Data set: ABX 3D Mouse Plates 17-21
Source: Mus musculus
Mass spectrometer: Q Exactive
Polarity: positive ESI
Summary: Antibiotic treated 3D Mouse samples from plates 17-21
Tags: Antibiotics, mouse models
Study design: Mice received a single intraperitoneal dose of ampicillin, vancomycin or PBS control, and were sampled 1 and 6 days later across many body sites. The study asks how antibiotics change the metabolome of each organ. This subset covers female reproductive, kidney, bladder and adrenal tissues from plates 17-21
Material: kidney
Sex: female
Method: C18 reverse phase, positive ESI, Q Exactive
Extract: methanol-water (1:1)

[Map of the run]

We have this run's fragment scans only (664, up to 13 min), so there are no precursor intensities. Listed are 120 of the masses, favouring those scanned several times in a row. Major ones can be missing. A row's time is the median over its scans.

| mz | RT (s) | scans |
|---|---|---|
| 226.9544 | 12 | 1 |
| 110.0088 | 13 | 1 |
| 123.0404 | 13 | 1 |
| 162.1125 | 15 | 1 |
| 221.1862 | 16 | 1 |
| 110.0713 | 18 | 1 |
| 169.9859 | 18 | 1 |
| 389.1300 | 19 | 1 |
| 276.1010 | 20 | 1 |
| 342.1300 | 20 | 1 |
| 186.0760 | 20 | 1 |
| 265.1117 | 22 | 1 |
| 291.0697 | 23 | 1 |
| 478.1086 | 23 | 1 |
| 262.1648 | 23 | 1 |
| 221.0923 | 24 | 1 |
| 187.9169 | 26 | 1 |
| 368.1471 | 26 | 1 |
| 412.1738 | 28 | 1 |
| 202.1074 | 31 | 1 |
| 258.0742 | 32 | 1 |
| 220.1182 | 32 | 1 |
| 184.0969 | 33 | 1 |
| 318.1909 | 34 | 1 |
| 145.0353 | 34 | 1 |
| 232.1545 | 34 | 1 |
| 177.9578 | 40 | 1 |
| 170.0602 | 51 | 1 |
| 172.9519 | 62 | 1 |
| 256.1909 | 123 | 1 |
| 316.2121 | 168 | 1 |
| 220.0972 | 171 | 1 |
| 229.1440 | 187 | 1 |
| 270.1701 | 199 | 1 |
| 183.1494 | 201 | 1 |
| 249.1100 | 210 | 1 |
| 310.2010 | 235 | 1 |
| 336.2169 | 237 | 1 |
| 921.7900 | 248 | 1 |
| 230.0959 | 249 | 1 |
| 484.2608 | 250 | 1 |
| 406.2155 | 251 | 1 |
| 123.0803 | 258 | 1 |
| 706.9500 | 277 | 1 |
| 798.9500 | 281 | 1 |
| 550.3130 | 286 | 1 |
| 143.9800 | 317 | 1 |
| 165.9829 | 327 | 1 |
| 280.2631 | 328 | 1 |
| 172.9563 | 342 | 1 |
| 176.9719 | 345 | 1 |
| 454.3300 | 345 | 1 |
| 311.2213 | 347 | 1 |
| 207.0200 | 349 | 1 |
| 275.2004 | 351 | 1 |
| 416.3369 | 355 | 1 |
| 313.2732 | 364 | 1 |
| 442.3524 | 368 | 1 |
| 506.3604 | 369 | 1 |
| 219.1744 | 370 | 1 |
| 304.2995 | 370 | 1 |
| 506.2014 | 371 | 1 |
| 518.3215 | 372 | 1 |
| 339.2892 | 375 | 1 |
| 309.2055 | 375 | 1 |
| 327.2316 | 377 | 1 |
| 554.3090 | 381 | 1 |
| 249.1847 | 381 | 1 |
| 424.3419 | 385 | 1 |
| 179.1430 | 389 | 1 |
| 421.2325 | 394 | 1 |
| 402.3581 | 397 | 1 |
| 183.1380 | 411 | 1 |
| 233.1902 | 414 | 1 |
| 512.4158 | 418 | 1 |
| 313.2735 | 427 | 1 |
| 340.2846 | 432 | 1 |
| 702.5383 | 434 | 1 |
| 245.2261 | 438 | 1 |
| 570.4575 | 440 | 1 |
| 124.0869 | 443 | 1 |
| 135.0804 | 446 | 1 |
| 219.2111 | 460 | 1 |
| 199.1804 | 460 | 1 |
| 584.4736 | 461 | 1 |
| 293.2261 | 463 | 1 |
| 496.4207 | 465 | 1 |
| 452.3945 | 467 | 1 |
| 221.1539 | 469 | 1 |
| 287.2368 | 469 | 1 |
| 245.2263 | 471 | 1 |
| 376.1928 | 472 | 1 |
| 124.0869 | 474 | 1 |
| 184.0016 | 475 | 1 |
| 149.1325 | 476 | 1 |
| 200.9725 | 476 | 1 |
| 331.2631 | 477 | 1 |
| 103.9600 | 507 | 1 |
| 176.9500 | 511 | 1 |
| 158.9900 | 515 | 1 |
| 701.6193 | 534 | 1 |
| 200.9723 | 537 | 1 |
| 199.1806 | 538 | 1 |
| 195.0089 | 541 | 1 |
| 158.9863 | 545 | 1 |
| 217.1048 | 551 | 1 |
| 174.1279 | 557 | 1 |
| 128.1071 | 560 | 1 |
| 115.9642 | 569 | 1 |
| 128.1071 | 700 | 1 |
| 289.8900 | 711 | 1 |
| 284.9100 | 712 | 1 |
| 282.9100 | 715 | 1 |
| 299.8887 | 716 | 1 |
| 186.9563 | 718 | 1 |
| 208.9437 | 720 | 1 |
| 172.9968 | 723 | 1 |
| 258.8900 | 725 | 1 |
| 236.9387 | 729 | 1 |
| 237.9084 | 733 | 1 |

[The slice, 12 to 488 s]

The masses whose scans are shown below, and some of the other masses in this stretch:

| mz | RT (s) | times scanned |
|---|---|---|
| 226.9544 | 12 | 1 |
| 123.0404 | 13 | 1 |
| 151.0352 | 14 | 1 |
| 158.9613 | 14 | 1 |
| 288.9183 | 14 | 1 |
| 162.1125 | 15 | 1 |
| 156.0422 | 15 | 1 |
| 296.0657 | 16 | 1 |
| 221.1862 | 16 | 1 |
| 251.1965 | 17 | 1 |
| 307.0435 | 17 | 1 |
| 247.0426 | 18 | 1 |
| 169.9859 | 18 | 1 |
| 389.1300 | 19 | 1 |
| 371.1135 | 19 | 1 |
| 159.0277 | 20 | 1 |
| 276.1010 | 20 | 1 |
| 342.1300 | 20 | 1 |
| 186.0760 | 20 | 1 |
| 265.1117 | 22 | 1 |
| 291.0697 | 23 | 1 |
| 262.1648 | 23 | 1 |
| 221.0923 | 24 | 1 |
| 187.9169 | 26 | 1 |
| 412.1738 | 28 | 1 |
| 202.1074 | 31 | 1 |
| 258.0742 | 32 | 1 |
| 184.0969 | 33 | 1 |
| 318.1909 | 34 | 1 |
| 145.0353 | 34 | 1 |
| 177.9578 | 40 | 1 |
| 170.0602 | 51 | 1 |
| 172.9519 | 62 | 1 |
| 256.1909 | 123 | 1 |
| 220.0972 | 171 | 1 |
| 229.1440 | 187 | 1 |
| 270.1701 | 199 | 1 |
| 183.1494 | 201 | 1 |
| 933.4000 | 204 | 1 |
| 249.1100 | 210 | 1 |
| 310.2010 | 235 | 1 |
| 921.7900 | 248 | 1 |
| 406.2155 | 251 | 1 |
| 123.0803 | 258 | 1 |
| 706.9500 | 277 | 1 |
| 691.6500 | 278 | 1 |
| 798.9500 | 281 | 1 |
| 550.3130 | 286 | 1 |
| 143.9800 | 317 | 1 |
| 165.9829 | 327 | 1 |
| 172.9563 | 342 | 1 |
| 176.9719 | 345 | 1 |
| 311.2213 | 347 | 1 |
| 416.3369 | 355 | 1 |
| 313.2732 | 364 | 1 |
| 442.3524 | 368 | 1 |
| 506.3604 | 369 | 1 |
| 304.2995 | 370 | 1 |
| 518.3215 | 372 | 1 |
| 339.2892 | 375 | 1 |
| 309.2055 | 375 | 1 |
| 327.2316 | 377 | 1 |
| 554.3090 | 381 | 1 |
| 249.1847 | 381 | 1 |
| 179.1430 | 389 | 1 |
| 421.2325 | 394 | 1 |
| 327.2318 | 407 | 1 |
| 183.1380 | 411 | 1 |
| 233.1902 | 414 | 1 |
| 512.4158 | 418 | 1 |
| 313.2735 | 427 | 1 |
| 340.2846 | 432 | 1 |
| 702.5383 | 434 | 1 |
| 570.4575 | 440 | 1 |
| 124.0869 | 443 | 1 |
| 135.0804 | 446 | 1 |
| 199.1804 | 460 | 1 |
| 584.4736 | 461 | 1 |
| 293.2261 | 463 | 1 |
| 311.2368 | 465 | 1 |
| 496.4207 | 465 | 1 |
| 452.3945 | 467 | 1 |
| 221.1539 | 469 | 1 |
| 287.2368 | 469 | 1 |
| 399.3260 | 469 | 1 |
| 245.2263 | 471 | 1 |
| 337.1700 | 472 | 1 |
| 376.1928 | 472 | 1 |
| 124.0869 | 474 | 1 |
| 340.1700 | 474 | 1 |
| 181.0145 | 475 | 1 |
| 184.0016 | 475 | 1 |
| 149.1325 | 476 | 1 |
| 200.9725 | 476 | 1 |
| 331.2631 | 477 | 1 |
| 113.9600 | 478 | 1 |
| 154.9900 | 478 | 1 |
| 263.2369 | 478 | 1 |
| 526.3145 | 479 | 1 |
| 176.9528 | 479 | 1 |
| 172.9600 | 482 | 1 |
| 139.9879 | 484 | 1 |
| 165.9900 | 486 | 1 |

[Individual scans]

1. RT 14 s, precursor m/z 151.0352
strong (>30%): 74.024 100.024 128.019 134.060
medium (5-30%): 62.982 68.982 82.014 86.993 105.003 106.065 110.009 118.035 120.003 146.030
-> Probably not a sample metabolite as such: magnesium adduct ion, MgC5H7N2O2+. This scan alone may not settle the call.

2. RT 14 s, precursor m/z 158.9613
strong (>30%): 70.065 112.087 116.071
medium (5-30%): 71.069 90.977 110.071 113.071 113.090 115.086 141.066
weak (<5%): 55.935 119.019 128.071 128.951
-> Reads as salt cluster ion. This scan alone may not settle the call.

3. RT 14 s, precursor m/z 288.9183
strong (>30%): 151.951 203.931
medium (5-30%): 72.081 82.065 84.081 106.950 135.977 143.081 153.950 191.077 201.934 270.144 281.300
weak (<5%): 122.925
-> Reads as inorganic or metal-containing ion.

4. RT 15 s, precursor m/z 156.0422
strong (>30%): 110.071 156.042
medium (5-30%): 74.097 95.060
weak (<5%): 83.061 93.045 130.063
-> Reads as inorganic or metal-containing ion. This scan alone may not settle the call.

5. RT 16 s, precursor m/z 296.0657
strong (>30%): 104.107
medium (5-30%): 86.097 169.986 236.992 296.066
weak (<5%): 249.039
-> [M+K]+ of C8H20NO6P, probably Glycero-3-phosphocholine, C[N+](C)(C)CCOP(=O)([O-])OCC(O)CO.
Fragment ions: m/z 86.097 C5H12N+; m/z 104.107 C5H14NO+ choline; m/z 236.992 C5H11KO6P+ (piece *CCOP(=O)([O-])OCC(O)CO); m/z 296.066 C8H20KNO6P+ precursor
Structure candidates for C8H20NO6P [M+K]+, most likely first: Glycero-3-phosphocholine, C[N+](C)(C)CCOP(=O)([O-])OCC(O)CO: 0.82; something else: 0.18

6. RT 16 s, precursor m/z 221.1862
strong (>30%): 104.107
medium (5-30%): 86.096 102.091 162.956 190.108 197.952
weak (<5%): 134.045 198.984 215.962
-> Small ions: 104.107 C5H14NO+, 102.091 C5H12NO+, 86.096 C5H12N+. Often a marker: 104.107 (choline); isomers are possible. Tentative formulas, best first: C10H25N2O3+, score 0.27. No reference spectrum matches.

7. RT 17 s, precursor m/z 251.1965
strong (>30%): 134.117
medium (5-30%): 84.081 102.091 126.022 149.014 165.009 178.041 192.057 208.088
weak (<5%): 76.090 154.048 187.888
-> Ion formula C11H27N2O4+; adduct and structure open. This scan alone may not settle the call.
Fragment ions: m/z 84.081 C5H10N+; m/z 102.091 C5H12NO+; m/z 134.117 C6H16NO2+
Structure candidates for C11H23NO4 [M+NH4]+, most likely first: tert-butyl N,N-bis(2-methoxyethyl)carbamate, COCCN(CCOC)C(=O)OC(C)(C)C: 0.25; something else: 0.75

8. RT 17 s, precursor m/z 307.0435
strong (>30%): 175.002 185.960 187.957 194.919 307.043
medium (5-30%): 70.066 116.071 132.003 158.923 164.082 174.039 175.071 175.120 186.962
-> Tentative composition C10H12KN4O5+. Another ion of the same compound would help confirm this.

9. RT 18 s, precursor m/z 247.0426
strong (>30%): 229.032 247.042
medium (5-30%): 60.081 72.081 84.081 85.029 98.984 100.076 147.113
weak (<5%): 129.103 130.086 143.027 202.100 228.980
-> Precursor loses H2O to 229.032. Small ions: 85.029 C4H5O2+. Often a marker: 85.029 (the acylcarnitine marker); isomers are possible. Tentative formulas, best first: C5H15N2O5S2+, score 0.13. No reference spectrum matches.

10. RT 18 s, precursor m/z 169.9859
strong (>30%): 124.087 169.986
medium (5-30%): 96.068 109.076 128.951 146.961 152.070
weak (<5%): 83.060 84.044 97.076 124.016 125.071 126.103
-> Reads as inorganic or metal-containing ion. This scan alone may not settle the call.

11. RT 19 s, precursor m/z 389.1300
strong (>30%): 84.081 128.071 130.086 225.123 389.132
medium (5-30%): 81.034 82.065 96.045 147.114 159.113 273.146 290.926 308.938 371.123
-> C12H26N2O10P+; most likely C12H25N2O10P as [M+H]+. No structure assigned.
Fragment ions: m/z 81.034 C5H5O+; m/z 82.065 C5H8N+; m/z 84.081 C5H10N+; m/z 96.045 C5H6NO+; m/z 128.071 C6H10NO2+; m/z 130.086 C6H12NO2+; m/z 147.114 C6H15N2O2+; m/z 159.113 C7H15N2O2+; m/z 225.123 C11H17N2O3+; m/z 273.146 C10H26O6P+; m/z 389.132 C12H26N2O10P+ precursor

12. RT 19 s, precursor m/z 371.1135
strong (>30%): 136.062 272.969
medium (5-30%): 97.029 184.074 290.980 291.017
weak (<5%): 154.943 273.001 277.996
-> C13H19N6O5S+; most likely C13H18N6O5S as [M+H]+. No structure assigned.
Fragment ions: m/z 97.029 C5H5O2+; m/z 136.062 C5H6N5+
Structure candidates for C13H18N6O5S [M+H]+, most likely first: s-adenosyl-l-cysteine, Nc1ncnc2c1ncn2C1OC(CSCC(N)C(=O)O)C(O)C1O: 0.28; Nc1ncnc2c1ncn2C1OC(COC(=O)C(N)CS)C(O)C1O (in silico): 0.07; something else: 0.65

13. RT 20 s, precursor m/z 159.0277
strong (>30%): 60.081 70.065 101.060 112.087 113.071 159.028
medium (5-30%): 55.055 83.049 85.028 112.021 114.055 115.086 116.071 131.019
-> Reads as inorganic or metal-containing ion. This scan alone may not settle the call.

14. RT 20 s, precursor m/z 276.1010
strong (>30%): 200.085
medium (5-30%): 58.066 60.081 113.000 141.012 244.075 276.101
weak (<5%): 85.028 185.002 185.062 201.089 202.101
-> Precursor loses CH4O to 244.075. Tentative formulas, best first: C10H18N3O4S+, score 0.78. Top candidate: [M+H]+ of C10H17N3O4S. Assuming C10H18N3O4S+: fragment formulas: 244.075 C9H14N3O3S+, 200.085 C8H14N3OS+, 141.012 C5H5N2OS+, 60.081 C3H10N+, 58.066 C3H8N+. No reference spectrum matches.

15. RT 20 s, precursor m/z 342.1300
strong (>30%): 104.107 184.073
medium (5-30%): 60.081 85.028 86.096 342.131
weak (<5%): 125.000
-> C12H25NO8P+; most likely C12H24NO8P as [M+H]+. No structure assigned.
Fragment ions: m/z 60.081 C3H10N+; m/z 85.028 C4H5O2+; m/z 86.096 C5H12N+; m/z 104.107 C5H14NO+; m/z 184.073 C5H15NO4P+; m/z 342.131 C12H25NO8P+ precursor
Structure candidates, most likely first: CC(=O)OCC(COP(=O)([O-])OCC[N+](C)(C)C)OC(C)=O as [M+H]+: 0.48; CC(=O)OC(C)C(=O)OCCOP(=O)(O)OCC[N+](C)(C)C as [M+H]+: 0.06; something else: 0.46

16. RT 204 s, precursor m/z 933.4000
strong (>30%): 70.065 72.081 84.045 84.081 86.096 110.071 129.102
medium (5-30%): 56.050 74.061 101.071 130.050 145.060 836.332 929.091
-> Small ions: 130.050 C5H8NO3+, 129.102 C6H13N2O+, 110.071 C5H8N3+, 101.071 C4H9N2O+, 86.096 C5H12N+, 84.081 C5H10N+, 84.045 C4H6NO+, 74.061 C3H8NO+, 72.081 C4H10N+, 70.065 C4H8N+. Often a marker: 110.071 (histidine immonium), 86.096 (leucine or isoleucine immonium), 84.081 (lysine or pipecolate immonium); isomers are possible. No formula scored well. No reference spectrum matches.

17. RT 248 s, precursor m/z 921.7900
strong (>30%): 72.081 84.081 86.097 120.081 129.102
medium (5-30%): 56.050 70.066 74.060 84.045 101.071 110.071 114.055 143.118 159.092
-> Small ions: 159.092 C10H11N2+, 143.118 C7H15N2O+, 129.102 C6H13N2O+, 120.081 C8H10N+, 114.055 C5H8NO2+, 110.071 C5H8N3+, 101.071 C4H9N2O+, 86.097 C5H12N+, 84.081 C5H10N+, 84.045 C4H6NO+, 74.060 C3H8NO+, 72.081 C4H10N+, 70.066 C4H8N+, 56.050 C3H6N+. Often a marker: 120.081 (phenylalanine immonium), 110.071 (histidine immonium), 86.097 (leucine or isoleucine immonium); isomers are possible. No formula scored well. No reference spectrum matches.

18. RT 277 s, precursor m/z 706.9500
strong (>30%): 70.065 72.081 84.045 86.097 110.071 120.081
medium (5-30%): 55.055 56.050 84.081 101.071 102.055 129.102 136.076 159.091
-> Small ions: 159.091 C10H11N2+, 136.076 C8H10NO+, 129.102 C6H13N2O+, 120.081 C8H10N+, 110.071 C5H8N3+, 102.055 C4H8NO2+, 101.071 C4H9N2O+, 86.097 C5H12N+, 84.081 C5H10N+, 84.045 C4H6NO+, 72.081 C4H10N+, 70.065 C4H8N+, 56.050 C3H6N+, 55.055 C4H7+. Often a marker: 136.076 (tyrosine immonium), 120.081 (phenylalanine immonium), 110.071 (histidine immonium); isomers are possible. No formula scored well. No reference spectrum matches.

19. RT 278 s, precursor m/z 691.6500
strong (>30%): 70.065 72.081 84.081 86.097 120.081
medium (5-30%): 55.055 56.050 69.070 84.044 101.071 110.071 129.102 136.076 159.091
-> Small ions: 159.091 C10H11N2+, 136.076 C8H10NO+, 129.102 C6H13N2O+, 120.081 C8H10N+, 110.071 C5H8N3+, 101.071 C4H9N2O+, 86.097 C5H12N+, 84.081 C5H10N+, 84.044 C4H6NO+, 72.081 C4H10N+, 70.065 C4H8N+, 69.070 C5H9+, 56.050 C3H6N+, 55.055 C4H7+. Often a marker: 136.076 (tyrosine immonium), 120.081 (phenylalanine immonium), 110.071 (histidine immonium); isomers are possible. Tentative formulas, best first: C47H83N2O+, score 0.32. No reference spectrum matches.

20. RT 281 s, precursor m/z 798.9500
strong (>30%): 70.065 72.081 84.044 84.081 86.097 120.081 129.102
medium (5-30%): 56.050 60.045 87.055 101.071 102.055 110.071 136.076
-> Small ions: 136.076 C8H10NO+, 129.102 C6H13N2O+, 120.081 C8H10N+, 110.071 C5H8N3+, 102.055 C4H8NO2+, 101.071 C4H9N2O+, 87.055 C3H7N2O+, 86.097 C5H12N+, 84.081 C5H10N+, 84.044 C4H6NO+, 72.081 C4H10N+, 70.065 C4H8N+, 60.045 C2H6NO+, 56.050 C3H6N+. Often a marker: 136.076 (tyrosine immonium), 120.081 (phenylalanine immonium), 86.097 (leucine or isoleucine immonium); isomers are possible. No formula scored well. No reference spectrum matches.

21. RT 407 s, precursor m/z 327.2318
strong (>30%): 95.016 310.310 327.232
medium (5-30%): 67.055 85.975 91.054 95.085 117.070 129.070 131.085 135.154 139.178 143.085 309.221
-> Tentative composition C22H31O2+.

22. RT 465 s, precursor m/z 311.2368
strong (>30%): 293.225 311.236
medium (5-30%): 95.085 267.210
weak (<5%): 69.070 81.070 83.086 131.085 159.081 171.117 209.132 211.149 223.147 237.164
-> Ion formula C22H31O+; adduct and structure open.

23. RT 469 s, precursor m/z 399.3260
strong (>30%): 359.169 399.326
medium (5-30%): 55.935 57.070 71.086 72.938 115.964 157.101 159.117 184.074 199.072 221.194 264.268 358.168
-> Small ions: 159.117 C12H15+, 157.101 C12H13+, 71.086 C5H11+, 57.070 C4H9+. No formula scored well. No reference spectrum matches.

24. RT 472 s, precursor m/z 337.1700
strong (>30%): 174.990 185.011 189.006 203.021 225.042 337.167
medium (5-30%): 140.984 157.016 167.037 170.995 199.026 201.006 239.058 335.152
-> Probably not a sample metabolite as such: nickel adduct ion, NiC15H35O2S+.

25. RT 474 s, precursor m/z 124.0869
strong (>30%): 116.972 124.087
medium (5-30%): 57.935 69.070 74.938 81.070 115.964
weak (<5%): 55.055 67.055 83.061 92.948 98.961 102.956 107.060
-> Reads as inorganic or metal-containing ion.

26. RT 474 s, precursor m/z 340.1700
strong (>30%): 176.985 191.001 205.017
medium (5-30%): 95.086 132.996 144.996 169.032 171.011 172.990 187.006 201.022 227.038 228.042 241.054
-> Small ions: 95.086 C7H11+. No formula scored well. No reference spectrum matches.

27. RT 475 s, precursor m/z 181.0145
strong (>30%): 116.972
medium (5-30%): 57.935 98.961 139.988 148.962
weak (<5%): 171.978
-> Reads as inorganic or metal-containing ion.

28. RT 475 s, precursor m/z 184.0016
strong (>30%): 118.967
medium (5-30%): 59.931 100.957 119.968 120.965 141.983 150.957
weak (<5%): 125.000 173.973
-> Reads as inorganic or metal-containing ion.

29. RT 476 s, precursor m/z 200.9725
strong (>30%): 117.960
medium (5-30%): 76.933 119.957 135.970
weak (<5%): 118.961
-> Reads as inorganic or metal-containing ion.

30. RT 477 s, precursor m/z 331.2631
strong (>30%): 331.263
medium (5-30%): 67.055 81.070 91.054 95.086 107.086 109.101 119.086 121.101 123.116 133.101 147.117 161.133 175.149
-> A weak lead: FA 22:4;O, C22H36O3, [M+H-H2O]+.
Fragment ions: m/z 67.055 C5H7+; m/z 81.070 C6H9+; m/z 91.054 C7H7+; m/z 95.086 C7H11+; m/z 107.086 C8H11+; m/z 109.101 C8H13+; m/z 119.086 C9H11+; m/z 121.101 C9H13+; m/z 123.116 C9H15+; m/z 133.101 C10H13+; m/z 147.117 C11H15+; m/z 161.133 C12H17+; m/z 175.149 C13H19+; m/z 331.263 C22H35O2+ precursor

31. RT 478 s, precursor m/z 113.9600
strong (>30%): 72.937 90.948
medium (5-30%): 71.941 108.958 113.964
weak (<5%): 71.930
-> Reads as inorganic or metal-containing ion.

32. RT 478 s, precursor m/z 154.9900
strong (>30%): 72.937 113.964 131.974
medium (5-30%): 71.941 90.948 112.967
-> Reads as inorganic or metal-containing ion.

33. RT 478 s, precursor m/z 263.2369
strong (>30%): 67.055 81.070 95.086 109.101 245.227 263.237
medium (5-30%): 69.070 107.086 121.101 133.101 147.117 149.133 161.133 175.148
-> Ion formula C18H31O+; adduct and structure open.
Fragment ions: m/z 67.055 C5H7+; m/z 69.070 C5H9+; m/z 81.070 C6H9+; m/z 95.086 C7H11+; m/z 107.086 C8H11+; m/z 109.101 C8H13+; m/z 121.101 C9H13+; m/z 133.101 C10H13+; m/z 147.117 C11H15+; m/z 149.133 C11H17+; m/z 161.133 C12H17+; m/z 175.148 C13H19+ (loss of C5H12O); m/z 245.227 C18H29+ (loss of H2O); m/z 263.237 C18H31O+ precursor

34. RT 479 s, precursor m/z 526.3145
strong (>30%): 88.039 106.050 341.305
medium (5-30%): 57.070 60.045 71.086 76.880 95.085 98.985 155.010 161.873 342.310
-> A weak lead: LPS 18:0, C24H48NO9P, [M+H]+.
Fragment ions: m/z 57.070 C4H9+; m/z 60.045 C2H6NO+; m/z 71.086 C5H11+; m/z 88.039 C3H6NO2+; m/z 95.085 C7H11+; m/z 98.985 H4O4P+; m/z 106.050 C3H8NO3+; m/z 155.010 C3H8O5P+; m/z 341.305 C21H41O3+

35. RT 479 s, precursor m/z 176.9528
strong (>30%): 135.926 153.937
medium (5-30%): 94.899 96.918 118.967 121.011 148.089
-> Reads as inorganic or metal-containing ion.

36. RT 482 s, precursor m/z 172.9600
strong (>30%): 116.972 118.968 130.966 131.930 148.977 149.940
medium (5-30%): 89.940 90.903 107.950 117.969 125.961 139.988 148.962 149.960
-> Reads as inorganic or metal-containing ion.

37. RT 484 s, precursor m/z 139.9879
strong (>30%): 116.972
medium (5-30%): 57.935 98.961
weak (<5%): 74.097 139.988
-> Reads as inorganic or metal-containing ion. This scan alone may not settle the call.

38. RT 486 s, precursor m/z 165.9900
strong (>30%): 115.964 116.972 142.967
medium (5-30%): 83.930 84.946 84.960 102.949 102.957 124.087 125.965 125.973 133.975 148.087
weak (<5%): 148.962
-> Reads as inorganic or metal-containing ion.

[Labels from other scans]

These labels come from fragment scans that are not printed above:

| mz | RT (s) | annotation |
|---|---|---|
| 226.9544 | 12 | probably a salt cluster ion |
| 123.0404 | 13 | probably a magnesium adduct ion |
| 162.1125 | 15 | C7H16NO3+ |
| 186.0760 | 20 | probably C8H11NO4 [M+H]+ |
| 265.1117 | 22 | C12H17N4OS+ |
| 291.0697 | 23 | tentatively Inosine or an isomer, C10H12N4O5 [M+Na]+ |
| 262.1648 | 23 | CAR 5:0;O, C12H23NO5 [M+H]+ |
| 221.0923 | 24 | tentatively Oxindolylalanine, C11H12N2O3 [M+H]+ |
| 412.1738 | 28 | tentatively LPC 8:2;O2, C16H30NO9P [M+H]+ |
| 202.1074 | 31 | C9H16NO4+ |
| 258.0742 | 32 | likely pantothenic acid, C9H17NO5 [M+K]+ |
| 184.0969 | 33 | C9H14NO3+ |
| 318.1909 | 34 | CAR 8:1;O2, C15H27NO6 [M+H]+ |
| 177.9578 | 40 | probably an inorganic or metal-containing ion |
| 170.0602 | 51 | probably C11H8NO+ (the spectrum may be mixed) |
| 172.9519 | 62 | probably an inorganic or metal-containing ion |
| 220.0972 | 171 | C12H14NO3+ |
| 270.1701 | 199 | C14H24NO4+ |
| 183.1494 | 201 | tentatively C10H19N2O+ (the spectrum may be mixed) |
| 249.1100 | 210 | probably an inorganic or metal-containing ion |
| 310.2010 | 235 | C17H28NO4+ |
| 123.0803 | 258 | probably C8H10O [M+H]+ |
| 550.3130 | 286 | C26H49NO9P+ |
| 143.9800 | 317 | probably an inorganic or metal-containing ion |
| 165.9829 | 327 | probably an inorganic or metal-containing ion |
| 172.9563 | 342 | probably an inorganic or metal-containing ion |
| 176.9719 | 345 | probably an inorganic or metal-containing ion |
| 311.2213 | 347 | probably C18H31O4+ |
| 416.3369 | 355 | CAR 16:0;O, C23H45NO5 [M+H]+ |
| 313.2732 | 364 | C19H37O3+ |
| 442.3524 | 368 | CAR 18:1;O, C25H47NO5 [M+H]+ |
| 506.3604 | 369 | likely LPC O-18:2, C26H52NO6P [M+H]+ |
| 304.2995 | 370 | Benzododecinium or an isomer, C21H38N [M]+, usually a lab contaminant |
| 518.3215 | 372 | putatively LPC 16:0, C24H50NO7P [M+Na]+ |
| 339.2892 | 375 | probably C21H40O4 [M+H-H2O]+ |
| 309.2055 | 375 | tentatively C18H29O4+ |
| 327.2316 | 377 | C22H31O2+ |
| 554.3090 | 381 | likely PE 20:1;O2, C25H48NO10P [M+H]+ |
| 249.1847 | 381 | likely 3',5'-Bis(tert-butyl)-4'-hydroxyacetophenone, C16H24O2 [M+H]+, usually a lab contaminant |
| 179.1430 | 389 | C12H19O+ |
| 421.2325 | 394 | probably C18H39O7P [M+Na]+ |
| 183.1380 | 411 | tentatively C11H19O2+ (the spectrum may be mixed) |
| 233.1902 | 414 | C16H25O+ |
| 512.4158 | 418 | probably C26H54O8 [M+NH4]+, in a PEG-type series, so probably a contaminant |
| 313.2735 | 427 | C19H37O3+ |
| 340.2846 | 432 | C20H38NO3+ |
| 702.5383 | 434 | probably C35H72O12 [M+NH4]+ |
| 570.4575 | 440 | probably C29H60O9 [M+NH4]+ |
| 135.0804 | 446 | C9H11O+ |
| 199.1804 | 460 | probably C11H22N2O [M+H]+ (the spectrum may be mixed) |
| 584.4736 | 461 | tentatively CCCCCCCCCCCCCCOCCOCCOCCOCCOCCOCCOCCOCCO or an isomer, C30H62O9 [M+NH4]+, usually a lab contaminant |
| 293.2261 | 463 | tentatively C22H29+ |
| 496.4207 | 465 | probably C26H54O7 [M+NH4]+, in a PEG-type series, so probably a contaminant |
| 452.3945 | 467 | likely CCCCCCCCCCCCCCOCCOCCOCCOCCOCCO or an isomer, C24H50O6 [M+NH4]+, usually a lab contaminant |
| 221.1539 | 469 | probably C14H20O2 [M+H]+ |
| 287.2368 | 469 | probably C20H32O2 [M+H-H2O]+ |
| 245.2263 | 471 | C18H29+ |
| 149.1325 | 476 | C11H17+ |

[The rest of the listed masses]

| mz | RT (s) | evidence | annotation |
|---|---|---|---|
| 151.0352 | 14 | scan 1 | probably a magnesium adduct ion |
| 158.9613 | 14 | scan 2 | probably a salt cluster ion |
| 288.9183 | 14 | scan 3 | probably an inorganic or metal-containing ion |
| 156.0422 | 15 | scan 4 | probably an inorganic or metal-containing ion |
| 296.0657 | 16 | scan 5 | likely Glycero-3-phosphocholine, C8H20NO6P [M+K]+ |
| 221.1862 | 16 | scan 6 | not assigned |
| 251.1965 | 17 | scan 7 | probably C11H27N2O4+ |
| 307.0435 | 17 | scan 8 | tentatively C10H12KN4O5+ |
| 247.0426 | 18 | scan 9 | not assigned |
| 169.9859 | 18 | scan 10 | probably an inorganic or metal-containing ion |
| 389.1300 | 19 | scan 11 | probably C12H25N2O10P [M+H]+ |
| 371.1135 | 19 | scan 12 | probably C13H18N6O5S [M+H]+ |
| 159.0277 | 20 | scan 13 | probably an inorganic or metal-containing ion |
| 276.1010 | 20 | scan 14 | not assigned |
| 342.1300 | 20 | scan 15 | probably C12H24NO8P [M+H]+ |
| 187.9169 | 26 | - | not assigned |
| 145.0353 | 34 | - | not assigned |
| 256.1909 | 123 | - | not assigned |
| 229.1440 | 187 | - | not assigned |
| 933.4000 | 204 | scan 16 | not assigned |
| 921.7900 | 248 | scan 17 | not assigned |
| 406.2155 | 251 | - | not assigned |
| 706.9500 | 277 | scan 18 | not assigned |
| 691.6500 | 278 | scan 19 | not assigned |
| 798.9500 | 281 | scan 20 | not assigned |
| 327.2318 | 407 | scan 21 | tentatively C22H31O2+ |
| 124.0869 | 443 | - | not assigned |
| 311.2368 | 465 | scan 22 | probably C22H31O+ |
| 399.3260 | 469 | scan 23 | not assigned |
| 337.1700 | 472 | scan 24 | probably a nickel adduct ion |
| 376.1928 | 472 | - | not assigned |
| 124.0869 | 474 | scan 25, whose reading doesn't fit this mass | not assigned |
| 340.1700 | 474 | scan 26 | not assigned |
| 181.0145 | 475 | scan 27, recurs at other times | probably an inorganic or metal-containing ion (perhaps background, or a peak's tail) |
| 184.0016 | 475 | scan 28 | probably an inorganic or metal-containing ion |
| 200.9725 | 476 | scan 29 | probably an inorganic or metal-containing ion |
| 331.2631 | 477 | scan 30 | tentatively FA 22:4;O, C22H36O3 [M+H-H2O]+ |
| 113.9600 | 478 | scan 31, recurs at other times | probably an inorganic or metal-containing ion (perhaps background, or a peak's tail) |
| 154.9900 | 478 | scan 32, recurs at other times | probably an inorganic or metal-containing ion (perhaps background, or a peak's tail) |
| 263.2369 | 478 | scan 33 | C18H31O+ |
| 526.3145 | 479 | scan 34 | tentatively LPS 18:0, C24H48NO9P [M+H]+ |
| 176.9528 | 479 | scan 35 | probably an inorganic or metal-containing ion |
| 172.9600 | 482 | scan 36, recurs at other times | probably an inorganic or metal-containing ion (perhaps background, or a peak's tail) |
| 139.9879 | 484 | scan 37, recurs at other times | probably an inorganic or metal-containing ion (perhaps background, or a peak's tail) |
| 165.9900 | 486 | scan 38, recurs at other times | probably an inorganic or metal-containing ion (perhaps background, or a peak's tail) |